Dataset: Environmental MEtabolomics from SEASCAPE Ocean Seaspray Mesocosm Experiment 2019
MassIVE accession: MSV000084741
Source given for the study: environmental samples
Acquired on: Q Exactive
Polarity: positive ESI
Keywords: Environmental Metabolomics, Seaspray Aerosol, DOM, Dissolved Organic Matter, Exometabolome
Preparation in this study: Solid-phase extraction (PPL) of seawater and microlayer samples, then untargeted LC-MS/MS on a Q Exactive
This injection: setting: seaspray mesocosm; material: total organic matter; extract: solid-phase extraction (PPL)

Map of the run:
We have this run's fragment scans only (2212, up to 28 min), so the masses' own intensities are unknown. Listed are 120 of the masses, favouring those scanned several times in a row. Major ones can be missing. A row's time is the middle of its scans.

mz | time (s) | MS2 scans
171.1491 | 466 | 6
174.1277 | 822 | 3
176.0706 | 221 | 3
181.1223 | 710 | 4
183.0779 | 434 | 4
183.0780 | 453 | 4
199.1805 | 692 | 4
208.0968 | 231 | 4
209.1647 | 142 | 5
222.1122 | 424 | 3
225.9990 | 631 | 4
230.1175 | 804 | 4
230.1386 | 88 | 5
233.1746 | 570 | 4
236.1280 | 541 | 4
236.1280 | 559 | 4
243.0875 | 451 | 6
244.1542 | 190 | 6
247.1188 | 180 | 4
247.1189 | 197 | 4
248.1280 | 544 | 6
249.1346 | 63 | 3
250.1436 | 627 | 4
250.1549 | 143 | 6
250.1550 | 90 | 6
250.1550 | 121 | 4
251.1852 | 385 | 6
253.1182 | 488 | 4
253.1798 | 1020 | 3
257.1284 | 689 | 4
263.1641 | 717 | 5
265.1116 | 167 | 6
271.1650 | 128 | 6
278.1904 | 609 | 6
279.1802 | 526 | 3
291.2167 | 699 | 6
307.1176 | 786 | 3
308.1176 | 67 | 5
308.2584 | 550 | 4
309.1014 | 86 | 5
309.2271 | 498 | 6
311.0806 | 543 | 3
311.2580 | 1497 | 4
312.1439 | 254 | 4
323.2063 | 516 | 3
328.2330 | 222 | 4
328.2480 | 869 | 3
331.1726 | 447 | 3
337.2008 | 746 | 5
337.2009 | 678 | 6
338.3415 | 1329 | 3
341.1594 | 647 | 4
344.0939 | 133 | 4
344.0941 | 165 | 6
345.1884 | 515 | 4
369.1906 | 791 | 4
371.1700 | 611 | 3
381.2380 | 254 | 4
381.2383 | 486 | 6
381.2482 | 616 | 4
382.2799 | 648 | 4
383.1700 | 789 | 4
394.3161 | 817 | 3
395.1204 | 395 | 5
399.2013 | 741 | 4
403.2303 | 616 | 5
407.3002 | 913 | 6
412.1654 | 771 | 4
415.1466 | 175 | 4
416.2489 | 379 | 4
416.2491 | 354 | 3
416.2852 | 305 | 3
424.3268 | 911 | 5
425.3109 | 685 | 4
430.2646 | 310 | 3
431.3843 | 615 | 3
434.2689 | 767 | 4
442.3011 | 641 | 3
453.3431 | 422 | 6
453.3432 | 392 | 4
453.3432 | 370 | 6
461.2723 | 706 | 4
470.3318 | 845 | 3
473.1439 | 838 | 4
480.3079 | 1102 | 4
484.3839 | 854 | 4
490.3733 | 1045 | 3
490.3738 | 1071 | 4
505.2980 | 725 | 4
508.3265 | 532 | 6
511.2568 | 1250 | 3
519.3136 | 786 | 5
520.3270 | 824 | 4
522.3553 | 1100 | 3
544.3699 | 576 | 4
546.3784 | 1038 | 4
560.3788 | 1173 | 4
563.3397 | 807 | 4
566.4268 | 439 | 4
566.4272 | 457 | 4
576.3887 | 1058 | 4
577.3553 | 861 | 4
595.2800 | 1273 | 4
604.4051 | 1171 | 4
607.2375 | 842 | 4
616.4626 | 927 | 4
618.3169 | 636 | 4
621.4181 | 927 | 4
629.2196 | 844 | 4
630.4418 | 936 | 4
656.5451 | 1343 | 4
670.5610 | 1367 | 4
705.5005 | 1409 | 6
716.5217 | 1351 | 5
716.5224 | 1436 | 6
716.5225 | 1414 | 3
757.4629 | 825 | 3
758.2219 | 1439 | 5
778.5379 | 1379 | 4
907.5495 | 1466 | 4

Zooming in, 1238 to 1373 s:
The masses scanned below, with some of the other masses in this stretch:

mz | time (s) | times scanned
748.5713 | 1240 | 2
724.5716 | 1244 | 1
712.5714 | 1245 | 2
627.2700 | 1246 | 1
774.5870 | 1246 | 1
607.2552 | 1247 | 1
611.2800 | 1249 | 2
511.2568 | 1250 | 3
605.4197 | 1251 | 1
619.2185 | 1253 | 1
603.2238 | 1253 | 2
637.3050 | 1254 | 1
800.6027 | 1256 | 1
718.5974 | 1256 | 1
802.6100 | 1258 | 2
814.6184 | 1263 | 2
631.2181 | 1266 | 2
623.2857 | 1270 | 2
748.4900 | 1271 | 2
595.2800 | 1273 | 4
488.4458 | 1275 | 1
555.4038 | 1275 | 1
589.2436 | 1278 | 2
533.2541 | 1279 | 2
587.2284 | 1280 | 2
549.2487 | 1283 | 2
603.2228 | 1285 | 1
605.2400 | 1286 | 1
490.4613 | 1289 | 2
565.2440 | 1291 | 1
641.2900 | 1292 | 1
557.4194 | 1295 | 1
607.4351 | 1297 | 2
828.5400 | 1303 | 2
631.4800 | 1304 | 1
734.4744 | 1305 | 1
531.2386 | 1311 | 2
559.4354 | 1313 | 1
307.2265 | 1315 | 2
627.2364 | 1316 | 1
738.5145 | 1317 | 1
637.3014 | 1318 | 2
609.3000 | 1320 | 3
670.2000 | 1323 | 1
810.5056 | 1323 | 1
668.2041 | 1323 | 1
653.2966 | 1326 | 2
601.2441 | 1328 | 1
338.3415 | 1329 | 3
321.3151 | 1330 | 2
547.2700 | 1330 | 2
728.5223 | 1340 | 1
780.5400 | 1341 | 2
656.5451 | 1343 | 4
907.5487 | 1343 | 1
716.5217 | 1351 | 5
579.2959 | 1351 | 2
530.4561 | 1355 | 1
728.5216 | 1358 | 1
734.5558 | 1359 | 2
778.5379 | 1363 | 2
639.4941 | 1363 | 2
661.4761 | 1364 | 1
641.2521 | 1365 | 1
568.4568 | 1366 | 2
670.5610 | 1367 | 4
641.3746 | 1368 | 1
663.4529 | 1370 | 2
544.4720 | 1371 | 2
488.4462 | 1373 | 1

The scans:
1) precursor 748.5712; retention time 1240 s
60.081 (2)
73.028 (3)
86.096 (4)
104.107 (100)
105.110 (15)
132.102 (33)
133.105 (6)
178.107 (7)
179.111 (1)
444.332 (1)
Tentative composition C44H78NO8+.
Peaks: 178.107 C7H16NO4+; 132.102 C6H14NO2+; 104.107 C5H14NO+; 86.096 C5H12N+

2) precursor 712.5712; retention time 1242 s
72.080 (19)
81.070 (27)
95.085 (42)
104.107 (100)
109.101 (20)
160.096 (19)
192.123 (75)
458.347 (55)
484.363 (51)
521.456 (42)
Tentative composition C41H78NO8+.
Peaks: 521.456 C33H61O4+ (C8H17NO4 lost); 484.363 C27H50NO6+; 458.347 C25H48NO6+; 192.123 C8H18NO4+; 160.096 C7H14NO3+; 109.101 C8H13+; 104.107 C5H14NO+; 95.085 C7H11+; 81.070 C6H9+; 72.080 C4H10N+

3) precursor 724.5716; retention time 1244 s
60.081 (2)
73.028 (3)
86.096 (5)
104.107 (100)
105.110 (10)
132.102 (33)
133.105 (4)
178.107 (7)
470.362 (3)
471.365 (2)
Tentative composition C42H78NO8+.
Peaks: 178.107 C7H16NO4+; 132.102 C6H14NO2+; 104.107 C5H14NO+; 86.096 C5H12N+

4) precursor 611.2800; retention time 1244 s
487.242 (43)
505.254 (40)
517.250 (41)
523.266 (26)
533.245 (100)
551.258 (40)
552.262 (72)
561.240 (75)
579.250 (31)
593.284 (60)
Precursor loses C2H4O2 to 551.258.

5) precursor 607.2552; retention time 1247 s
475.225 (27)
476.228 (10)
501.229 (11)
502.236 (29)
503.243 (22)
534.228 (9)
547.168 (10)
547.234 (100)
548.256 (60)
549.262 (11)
Tentative composition C35H35N4O6+. A better scan would help confirm this.
Peaks: 547.234 C33H31N4O4+ (C2H4O2 lost); 534.228 C34H32NO5+ (CH3N3O lost); 501.229 C32H29N4O2+ (C3H6O4 lost); 475.225 C31H29N3O2+•

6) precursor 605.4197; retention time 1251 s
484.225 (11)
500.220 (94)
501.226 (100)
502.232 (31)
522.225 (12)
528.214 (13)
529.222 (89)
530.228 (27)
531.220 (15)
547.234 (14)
No confident match or formula.

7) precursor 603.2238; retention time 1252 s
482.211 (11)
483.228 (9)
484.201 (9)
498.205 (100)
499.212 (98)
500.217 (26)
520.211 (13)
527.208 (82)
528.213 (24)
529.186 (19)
Tentative composition C35H31N4O6+.
Ranked candidates for C35H30N4O6 [M+H]+: C=CC1=C(C)C2=NC1=CC1=C(C)C3=C(O)C(O)(C(=O)OC)C(=C4N=C(C=c5[nH]c(c(C=C)c5C)=C2)C(C)=C4C=CC(=O)O)C3=N1 46%; other 54%
Peaks: 529.186 C32H25N4O4+ (C3H6O2 lost); 527.208 C33H27N4O3+ (C2H4O3 lost); 520.211 C33H30NO5+ (C2HN3O lost); 498.205 C34H28NO3+ (CH3N3O3 lost); 484.201 C32H26N3O2+ (C3H5NO4 lost); 482.211 C34H28NO2+ (CH3N3O4 lost)

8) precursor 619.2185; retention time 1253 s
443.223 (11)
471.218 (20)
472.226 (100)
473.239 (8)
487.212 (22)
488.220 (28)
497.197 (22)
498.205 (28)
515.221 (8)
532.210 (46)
Tentative formulas, best first: C35H31N4O7+ 0.10.

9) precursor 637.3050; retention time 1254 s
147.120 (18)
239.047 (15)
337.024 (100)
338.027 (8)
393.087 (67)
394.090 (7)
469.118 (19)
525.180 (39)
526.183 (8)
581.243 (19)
Tentative composition C33H51O8P2+.
Ranked candidates for C33H50O8P2 [M+H]+: CC(C)(C)c1ccc(OP2(=O)OCC3(CO2)COP(=O)(Oc2ccc(C(C)(C)C)cc2C(C)(C)C)OC3)c(C(C)(C)C)c1 47%; other 53%
Peaks: 581.243 C29H43O8P2+ (C4H8 lost); 525.180 C25H35O8P2+ (C8H16 lost); 469.118 C21H27O8P2+ (C12H24 lost); 393.087 C15H23O8P2+; 337.024 C11H15O8P2+; 239.047 C11H12O4P+

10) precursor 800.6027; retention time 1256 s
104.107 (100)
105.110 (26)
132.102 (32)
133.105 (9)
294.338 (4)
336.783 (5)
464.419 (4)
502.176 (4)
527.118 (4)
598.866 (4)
Tentative composition C48H82NO8+.
Peaks: 132.102 C6H14NO2+; 104.107 C5H14NO+

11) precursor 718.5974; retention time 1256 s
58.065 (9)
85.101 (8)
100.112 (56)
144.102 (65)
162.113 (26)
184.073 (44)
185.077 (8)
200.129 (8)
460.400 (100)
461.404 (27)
Tentative formulas, best first: C44H80NO6+ 0.86. If C44H80NO6+: assigned ions: 460.400 C26H54NO5+, 200.129 C10H18NO3+, 162.113 C7H16NO3+, 85.101 C6H13+.

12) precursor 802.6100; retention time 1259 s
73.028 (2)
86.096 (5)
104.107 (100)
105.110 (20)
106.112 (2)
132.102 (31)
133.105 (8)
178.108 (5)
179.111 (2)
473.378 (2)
Tentative composition C48H82NO8+.

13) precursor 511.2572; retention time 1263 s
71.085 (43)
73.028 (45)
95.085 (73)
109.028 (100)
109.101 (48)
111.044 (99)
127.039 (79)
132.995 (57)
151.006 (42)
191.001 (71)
A weak lead: SQMG 14:0, C23H44O11S, [M+H-H2O]+.
Peaks: 191.001 C6H7O5S+; 151.006 C4H7O4S+; 132.995 C4H5O3S+; 127.039 C6H7O3+; 111.044 C6H7O2+; 109.101 C8H13+; 109.028 C6H5O2+; 95.085 C7H11+; 73.028 C3H5O2+; 71.085 C5H11+

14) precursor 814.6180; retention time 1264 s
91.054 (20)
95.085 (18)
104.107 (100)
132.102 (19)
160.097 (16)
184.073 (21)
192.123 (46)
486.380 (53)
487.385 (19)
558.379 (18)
Low-mass fragments fit 160.097 C7H14NO3+, 132.102 C6H14NO2+, 104.107 C5H14NO+, 95.085 C7H11+, 91.054 C7H7+. Often a marker: 104.107 (choline), 91.054 (benzyl or tropylium); isomers are possible.

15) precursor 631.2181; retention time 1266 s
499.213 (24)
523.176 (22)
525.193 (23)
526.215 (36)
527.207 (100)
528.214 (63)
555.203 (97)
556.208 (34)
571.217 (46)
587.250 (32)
Ion C36H31N4O7+, likely [M+H]+ of C36H30N4O7; structure open. A better scan would help confirm this.
Ranked candidates for C36H30N4O7 [M+H]+: C=CC1=C(C(=O)OC)c2cc3[nH]c(cc4nc(c5c6[nH]c(cc1n2)c(C)c6C(=O)C5C(=O)OC)C(C=CC(=O)O)=C4C)c(C)c3C=C 15%; other 85%
Peaks: 555.203 C34H27N4O4+ (C2H4O3 lost); 525.193 C33H25N4O3+ (C3H6O4 lost); 499.213 C32H27N4O2+ (C4H4O5 lost)

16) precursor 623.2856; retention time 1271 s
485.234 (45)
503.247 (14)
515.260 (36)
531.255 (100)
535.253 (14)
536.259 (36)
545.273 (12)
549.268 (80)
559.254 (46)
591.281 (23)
Tentative composition C36H39N4O6+.

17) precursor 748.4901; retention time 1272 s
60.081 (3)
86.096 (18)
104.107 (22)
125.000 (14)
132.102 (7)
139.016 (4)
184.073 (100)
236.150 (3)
[M+H]+ of PC 34:7, C42H70NO8P (rule-based lipid annotation).
Peaks: 184.073 C5H15NO4P+; 139.016 C3H8O4P+; 132.102 C6H14NO2+; 125.000 C2H6O4P+; 104.107 C5H14NO+; 86.096 C5H12N+

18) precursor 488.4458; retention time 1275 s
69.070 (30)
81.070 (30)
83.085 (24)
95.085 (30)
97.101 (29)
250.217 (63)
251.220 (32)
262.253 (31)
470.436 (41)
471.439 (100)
Tentative composition C32H58NO2+.
Peaks: 470.436 C32H56NO+ (H2O lost); 262.253 C18H32N+; 250.217 C16H28NO+; 97.101 C7H13+; 95.085 C7H11+; 83.085 C6H11+; 81.070 C6H9+; 69.070 C5H9+

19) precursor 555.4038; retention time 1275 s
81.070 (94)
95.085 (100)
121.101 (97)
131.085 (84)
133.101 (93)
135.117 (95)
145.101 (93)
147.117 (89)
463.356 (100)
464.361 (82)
Tentative composition C35H55O5+.
Peaks: 463.356 C32H47O2+ (C3H8O3 lost); 147.117 C11H15+; 145.101 C11H13+; 135.117 C10H15+; 133.101 C10H13+; 131.085 C10H11+; 121.101 C9H13+; 95.085 C7H11+; 81.070 C6H9+

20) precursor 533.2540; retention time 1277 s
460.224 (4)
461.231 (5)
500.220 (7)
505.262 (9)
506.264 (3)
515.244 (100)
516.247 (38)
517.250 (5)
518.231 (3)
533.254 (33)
Ion C33H33N4O3+, likely [M+H]+ of C33H32N4O3; structure open. A better scan would help confirm this.
Peaks: 533.254 precursor; 515.244 C33H31N4O2+ (H2O lost)

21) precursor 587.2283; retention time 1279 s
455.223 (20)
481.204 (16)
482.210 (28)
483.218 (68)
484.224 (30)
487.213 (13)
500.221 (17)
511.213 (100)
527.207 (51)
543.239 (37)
Tentative composition C35H31N4O5+. A better scan would help confirm this.
Ranked candidates for C35H30N4O5 [M+H]+: C=CC1=C(C)c2cc3[nH]c(c(C=CC(=O)O)c3C)c3c4nc(cc5[nH]c(cc1n2)c(C)c5C=C)C(C)=C4C(=O)C3C(=O)OC 27%; other 73%
Peaks: 543.239 C34H31N4O3+ (CO2 lost); 527.207 C33H27N4O3+ (C2H4O2 lost); 511.213 C33H27N4O2+ (C2H4O3 lost); 500.221 C34H30NO3+ (CHN3O2 lost); 487.213 C31H27N4O2+ (C4H4O3 lost); 481.204 C34H27NO2+•

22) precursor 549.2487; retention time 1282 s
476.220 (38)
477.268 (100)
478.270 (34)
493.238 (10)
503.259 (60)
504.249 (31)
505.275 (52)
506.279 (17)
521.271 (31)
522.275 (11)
Tentative composition C33H33N4O4+. A better scan would help confirm this.

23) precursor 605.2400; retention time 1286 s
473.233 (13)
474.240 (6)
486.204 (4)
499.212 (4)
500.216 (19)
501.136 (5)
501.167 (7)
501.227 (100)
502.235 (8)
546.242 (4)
Tentative composition C35H33N4O6+.
Ranked candidates for C35H32N4O6 [M+H]+: C=Cc1c(C)c2cc3nc(c4c5[nH]c(cc6nc(cc1[nH]2)C(C)=C6CC)c(C)c5C(=O)C4(O)C(=O)OC)C(C=CC(=O)O)=C3C 42%; other 58%
Peaks: 500.216 C29H30N3O5+ (C6H3NO lost)

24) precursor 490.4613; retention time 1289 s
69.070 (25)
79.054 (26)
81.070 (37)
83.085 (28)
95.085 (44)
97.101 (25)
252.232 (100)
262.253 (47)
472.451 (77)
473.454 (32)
The ion is C32H60NO2+.
Peaks: 472.451 C32H58NO+ (H2O lost); 262.253 C18H32N+; 252.232 C16H30NO+; 97.101 C7H13+; 95.085 C7H11+; 83.085 C6H11+; 81.070 C6H9+; 79.054 C6H7+; 69.070 C5H9+

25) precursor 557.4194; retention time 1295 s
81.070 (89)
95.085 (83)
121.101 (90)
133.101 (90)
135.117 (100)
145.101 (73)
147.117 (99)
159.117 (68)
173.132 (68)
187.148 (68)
Tentative composition C35H57O5+.
Peaks: 187.148 C14H19+; 173.132 C13H17+; 159.117 C12H15+; 147.117 C11H15+; 145.101 C11H13+; 135.117 C10H15+; 133.101 C10H13+; 121.101 C9H13+; 95.085 C7H11+; 81.070 C6H9+

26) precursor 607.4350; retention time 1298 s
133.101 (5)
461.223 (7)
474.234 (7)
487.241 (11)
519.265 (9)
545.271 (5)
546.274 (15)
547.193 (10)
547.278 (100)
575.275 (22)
The ion is C39H59O5+. A better scan would help confirm this. Some main peaks are unassigned, so the spectrum may be mixed.

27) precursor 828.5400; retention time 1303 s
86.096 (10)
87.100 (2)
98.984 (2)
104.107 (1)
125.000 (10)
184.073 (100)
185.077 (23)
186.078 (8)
Tentative composition C44H79NO11P+.
Peaks: 184.073 C5H15NO4P+; 125.000 C2H6O4P+; 86.096 C5H12N+

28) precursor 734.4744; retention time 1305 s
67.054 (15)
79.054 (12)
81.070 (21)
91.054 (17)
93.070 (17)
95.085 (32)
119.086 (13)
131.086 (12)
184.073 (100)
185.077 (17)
The ion is C41H69NO8P+. Likely class: Glycerophospholipids.
Peaks: 184.073 C5H15NO4P+; 131.086 C10H11+; 119.086 C9H11+; 95.085 C7H11+; 93.070 C7H9+; 91.054 C7H7+; 81.070 C6H9+; 79.054 C6H7+; 67.054 C5H7+

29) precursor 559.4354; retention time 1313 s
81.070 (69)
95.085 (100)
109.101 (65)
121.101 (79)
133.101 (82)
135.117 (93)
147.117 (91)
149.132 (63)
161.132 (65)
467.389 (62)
The ion is C35H59O5+.
Peaks: 467.389 C32H51O2+ (C3H8O3 lost); 161.132 C12H17+; 149.132 C11H17+; 147.117 C11H15+; 135.117 C10H15+; 133.101 C10H13+; 121.101 C9H13+; 109.101 C8H13+; 95.085 C7H11+; 81.070 C6H9+

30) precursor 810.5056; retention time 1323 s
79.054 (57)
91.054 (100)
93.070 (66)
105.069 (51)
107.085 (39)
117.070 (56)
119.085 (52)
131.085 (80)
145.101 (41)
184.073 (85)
The ion is C47H73NO8P+.
Peaks: 184.073 C5H15NO4P+; 145.101 C11H13+; 131.085 C10H11+; 119.085 C9H11+; 117.070 C9H9+; 107.085 C8H11+; 105.069 C8H9+; 93.070 C7H9+; 91.054 C7H7+; 79.054 C6H7+

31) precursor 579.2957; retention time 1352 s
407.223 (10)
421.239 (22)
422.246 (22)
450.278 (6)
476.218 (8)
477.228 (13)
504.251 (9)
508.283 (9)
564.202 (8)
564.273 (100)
Ion C35H39N4O4+, likely [M+H]+ of C35H38N4O4; structure open.
Ranked candidates for C35H38N4O4 [M+H]+: CCC1=C(C)C2=NC1=CC1=C(C)C3=C(O)CC(=C4NC(=C(C)C5=NC(=C2)C(C(C)=O)=C5C)C(C)C4CCC(=O)OC)C3=N1 13%; CCC(O)=C1C2=NC(=C1C)C=C1NC(=C3CC(=O)C4=C(C)C(=CC5=NC(=C2)C(C)=C5CC)N=C34)C(CCC(=O)OC)C1C 6%; other 81%
Peaks: 564.273 C34H36N4O4+•; 508.283 C34H38NO3+ (CHN3O lost); 477.228 C30H29N4O2+ (C5H10O2 lost); 421.239 C28H29N4+ (C7H10O4 lost)

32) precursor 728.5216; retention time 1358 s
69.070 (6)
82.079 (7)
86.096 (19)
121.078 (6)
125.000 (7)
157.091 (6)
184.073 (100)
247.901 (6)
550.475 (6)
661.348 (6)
Fragments are those of a phosphatidylcholine. Mass fits PC 32:3, C40H74NO8P, as [M+H]+.
Peaks: 184.073 C5H15NO4P+; 125.000 C2H6O4P+; 86.096 C5H12N+; 69.070 C5H9+

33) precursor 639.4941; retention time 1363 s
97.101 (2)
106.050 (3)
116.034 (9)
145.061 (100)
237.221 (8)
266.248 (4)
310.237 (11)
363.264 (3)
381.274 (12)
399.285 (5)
Ion C36H67N2O7+, likely [M+H]+ of C36H66N2O7; structure open.
Ranked candidates for C36H66N2O7 [M+H]+: CC(C)CCCCCCCC=CCCC(=O)OC(CCCCCCCCCCC(C)C)CC(=O)NCC(=O)NC(CO)C(=O)O 50%; CCCCCC=CCCCCCCCC(=O)OC(CCCCCCCC)CCCCCCC(=O)NCC(=O)NC(CO)C(=O)O 14%; other 36%
Peaks: 399.285 C21H39N2O5+; 381.274 C21H37N2O4+; 310.237 C18H32NO3+; 266.248 C17H32NO+; 237.221 C16H29O+; 145.061 C5H9N2O3+; 116.034 C4H6NO3+

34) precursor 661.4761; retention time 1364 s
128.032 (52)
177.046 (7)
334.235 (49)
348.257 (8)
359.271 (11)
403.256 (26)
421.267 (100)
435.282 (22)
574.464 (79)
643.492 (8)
Comes out with scan 33, and together they fit one molecule, C36H66N2O7, as [M+H]+ there and [M+Na]+ here. Tentatively CC(C)CCCCCCCC=CCCC(=O)OC(CCCCCCCCCCC(C)C)CC(=O)NCC(=O)NC(CO)C(=O)O or a related isomer (C36H66N2O7, [M+Na]+).
Peaks: 435.282 C22H40N2NaO5+; 421.267 C21H38N2NaO5+; 403.256 C21H36N2NaO4+; 334.235 C18H33NNaO3+; 128.032 C3H7NNaO3+

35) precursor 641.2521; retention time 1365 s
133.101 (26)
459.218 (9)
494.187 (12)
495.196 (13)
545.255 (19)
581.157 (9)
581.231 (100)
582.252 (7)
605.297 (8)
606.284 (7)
Precursor loses C2H4O2 to 581.231. Low-mass fragments fit 133.101 C10H13+.

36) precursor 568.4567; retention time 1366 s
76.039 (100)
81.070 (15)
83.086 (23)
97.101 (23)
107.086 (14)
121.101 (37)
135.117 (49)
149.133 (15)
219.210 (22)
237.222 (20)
Ion C33H62NO6+, likely [M+H]+ of C33H61NO6; structure open.
Peaks: 237.222 C16H29O+; 219.210 C16H27+; 149.133 C11H17+; 135.117 C10H15+; 121.101 C9H13+; 107.086 C8H11+; 97.101 C7H13+; 83.086 C6H11+; 81.070 C6H9+; 76.039 C2H6NO2+

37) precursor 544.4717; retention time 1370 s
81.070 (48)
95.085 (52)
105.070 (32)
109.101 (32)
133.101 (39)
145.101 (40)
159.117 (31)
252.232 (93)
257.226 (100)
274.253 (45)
The ion is C35H62NO3+.
Peaks: 274.253 C19H32N+; 257.226 C19H29+; 252.232 C16H30NO+; 159.117 C12H15+; 145.101 C11H13+; 133.101 C10H13+; 109.101 C8H13+; 105.070 C8H9+; 95.085 C7H11+; 81.070 C6H9+

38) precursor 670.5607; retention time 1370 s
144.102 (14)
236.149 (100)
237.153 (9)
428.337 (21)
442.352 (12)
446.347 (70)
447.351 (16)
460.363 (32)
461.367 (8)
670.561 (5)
[M+H]+ of DGTS 29:0, C39H75NO7 (rule-based lipid annotation). Only the total of carbons and double bonds is known.
Peaks: 670.561 precursor; 460.363 C25H50NO6+; 446.347 C24H48NO6+; 442.352 C25H48NO5+; 428.337 C24H46NO5+; 236.149 C10H22NO5+; 144.102 C7H14NO2+

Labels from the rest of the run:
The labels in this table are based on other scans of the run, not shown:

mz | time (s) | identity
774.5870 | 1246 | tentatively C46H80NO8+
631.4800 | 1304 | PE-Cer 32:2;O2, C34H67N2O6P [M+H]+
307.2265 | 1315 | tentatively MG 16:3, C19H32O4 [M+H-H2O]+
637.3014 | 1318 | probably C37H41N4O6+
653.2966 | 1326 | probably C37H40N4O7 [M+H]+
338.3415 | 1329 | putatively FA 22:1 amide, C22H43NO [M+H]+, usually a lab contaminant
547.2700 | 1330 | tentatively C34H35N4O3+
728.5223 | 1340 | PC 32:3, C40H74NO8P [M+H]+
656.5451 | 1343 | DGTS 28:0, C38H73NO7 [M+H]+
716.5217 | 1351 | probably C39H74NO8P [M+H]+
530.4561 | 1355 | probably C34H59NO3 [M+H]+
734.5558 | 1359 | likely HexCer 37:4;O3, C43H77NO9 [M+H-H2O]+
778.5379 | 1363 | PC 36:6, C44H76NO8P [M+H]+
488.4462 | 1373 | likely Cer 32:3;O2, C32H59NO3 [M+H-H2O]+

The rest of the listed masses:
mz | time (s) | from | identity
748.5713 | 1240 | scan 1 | tentatively C44H78NO8+
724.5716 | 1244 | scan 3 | tentatively C42H78NO8+
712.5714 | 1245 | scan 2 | tentatively C41H78NO8+
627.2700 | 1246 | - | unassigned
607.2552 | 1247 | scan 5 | tentatively C35H35N4O6+
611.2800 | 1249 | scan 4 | unassigned
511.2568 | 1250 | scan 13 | tentatively SQMG 14:0, C23H44O11S [M+H-H2O]+
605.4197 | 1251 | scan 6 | unassigned
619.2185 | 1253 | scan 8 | unassigned
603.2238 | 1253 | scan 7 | tentatively C35H31N4O6+
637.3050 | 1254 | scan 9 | tentatively C33H51O8P2+
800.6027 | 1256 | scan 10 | tentatively C48H82NO8+
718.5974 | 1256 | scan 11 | unassigned
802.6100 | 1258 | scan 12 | perhaps an isotope peak of C48H82NO8+
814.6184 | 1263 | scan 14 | unassigned
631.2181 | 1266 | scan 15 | probably C36H30N4O7 [M+H]+
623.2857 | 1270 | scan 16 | tentatively C36H39N4O6+
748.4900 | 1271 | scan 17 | PC 34:7, C42H70NO8P [M+H]+
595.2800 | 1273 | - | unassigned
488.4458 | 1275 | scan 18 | tentatively C32H58NO2+
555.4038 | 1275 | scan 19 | tentatively C35H55O5+
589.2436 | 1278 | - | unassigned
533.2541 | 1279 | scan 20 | probably C33H32N4O3 [M+H]+
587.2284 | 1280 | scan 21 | tentatively C35H31N4O5+
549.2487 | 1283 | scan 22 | tentatively C33H33N4O4+
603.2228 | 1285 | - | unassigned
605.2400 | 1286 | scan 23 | tentatively C35H33N4O6+
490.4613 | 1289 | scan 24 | C32H60NO2+
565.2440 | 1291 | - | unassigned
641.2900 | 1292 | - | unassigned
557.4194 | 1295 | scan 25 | tentatively C35H57O5+
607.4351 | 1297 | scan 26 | probably C39H59O5+ (the spectrum may be mixed)
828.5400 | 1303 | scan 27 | tentatively C44H79NO11P+
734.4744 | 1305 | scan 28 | C41H69NO8P+
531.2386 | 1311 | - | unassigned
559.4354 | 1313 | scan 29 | C35H59O5+
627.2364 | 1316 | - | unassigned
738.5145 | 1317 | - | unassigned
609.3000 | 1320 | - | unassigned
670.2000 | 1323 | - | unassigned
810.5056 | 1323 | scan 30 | C47H73NO8P+
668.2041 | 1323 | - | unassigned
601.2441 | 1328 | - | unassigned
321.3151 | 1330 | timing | probably [M+H-NH3]+ of the molecule that gives 338.3415 (putatively FA 22:1 amide), usually a lab contaminant
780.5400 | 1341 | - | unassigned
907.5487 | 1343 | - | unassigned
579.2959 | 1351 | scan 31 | probably C35H38N4O4 [M+H]+
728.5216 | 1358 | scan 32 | PC 32:3, C40H74NO8P [M+H]+
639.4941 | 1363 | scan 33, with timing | probably [M+H]+ of the molecule that gives 661.4761 (C36H66N2O7)
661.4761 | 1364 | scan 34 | tentatively CC(C)CCCCCCCC=CCCC(=O)OC(CCCCCCCCCCC(C)C)CC(=O)NCC(=O)NC(CO)C(=O)O or an isomer, C36H66N2O7 [M+Na]+
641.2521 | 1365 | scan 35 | unassigned
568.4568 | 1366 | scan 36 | probably C33H61NO6 [M+H]+
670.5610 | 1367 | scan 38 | DGTS 29:0, C39H75NO7 [M+H]+
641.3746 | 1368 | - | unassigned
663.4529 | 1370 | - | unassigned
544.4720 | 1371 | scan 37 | C35H62NO3+

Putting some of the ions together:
- At 1329 s, 2 masses probably come from one molecule, putatively FA 22:1 amide (C22H43NO), usually a lab contaminant: 338.3415 [M+H]+ and 321.3151 [M+H-NH3]+.
- At 1364 s, 2 masses probably come from one molecule, tentatively CC(C)CCCCCCCC=CCCC(=O)OC(CCCCCCCCCCC(C)C)CC(=O)NCC(=O)NC(CO)C(=O)O or an isomer (C36H66N2O7): 661.4761 [M+Na]+ and 639.4941 [M+H]+.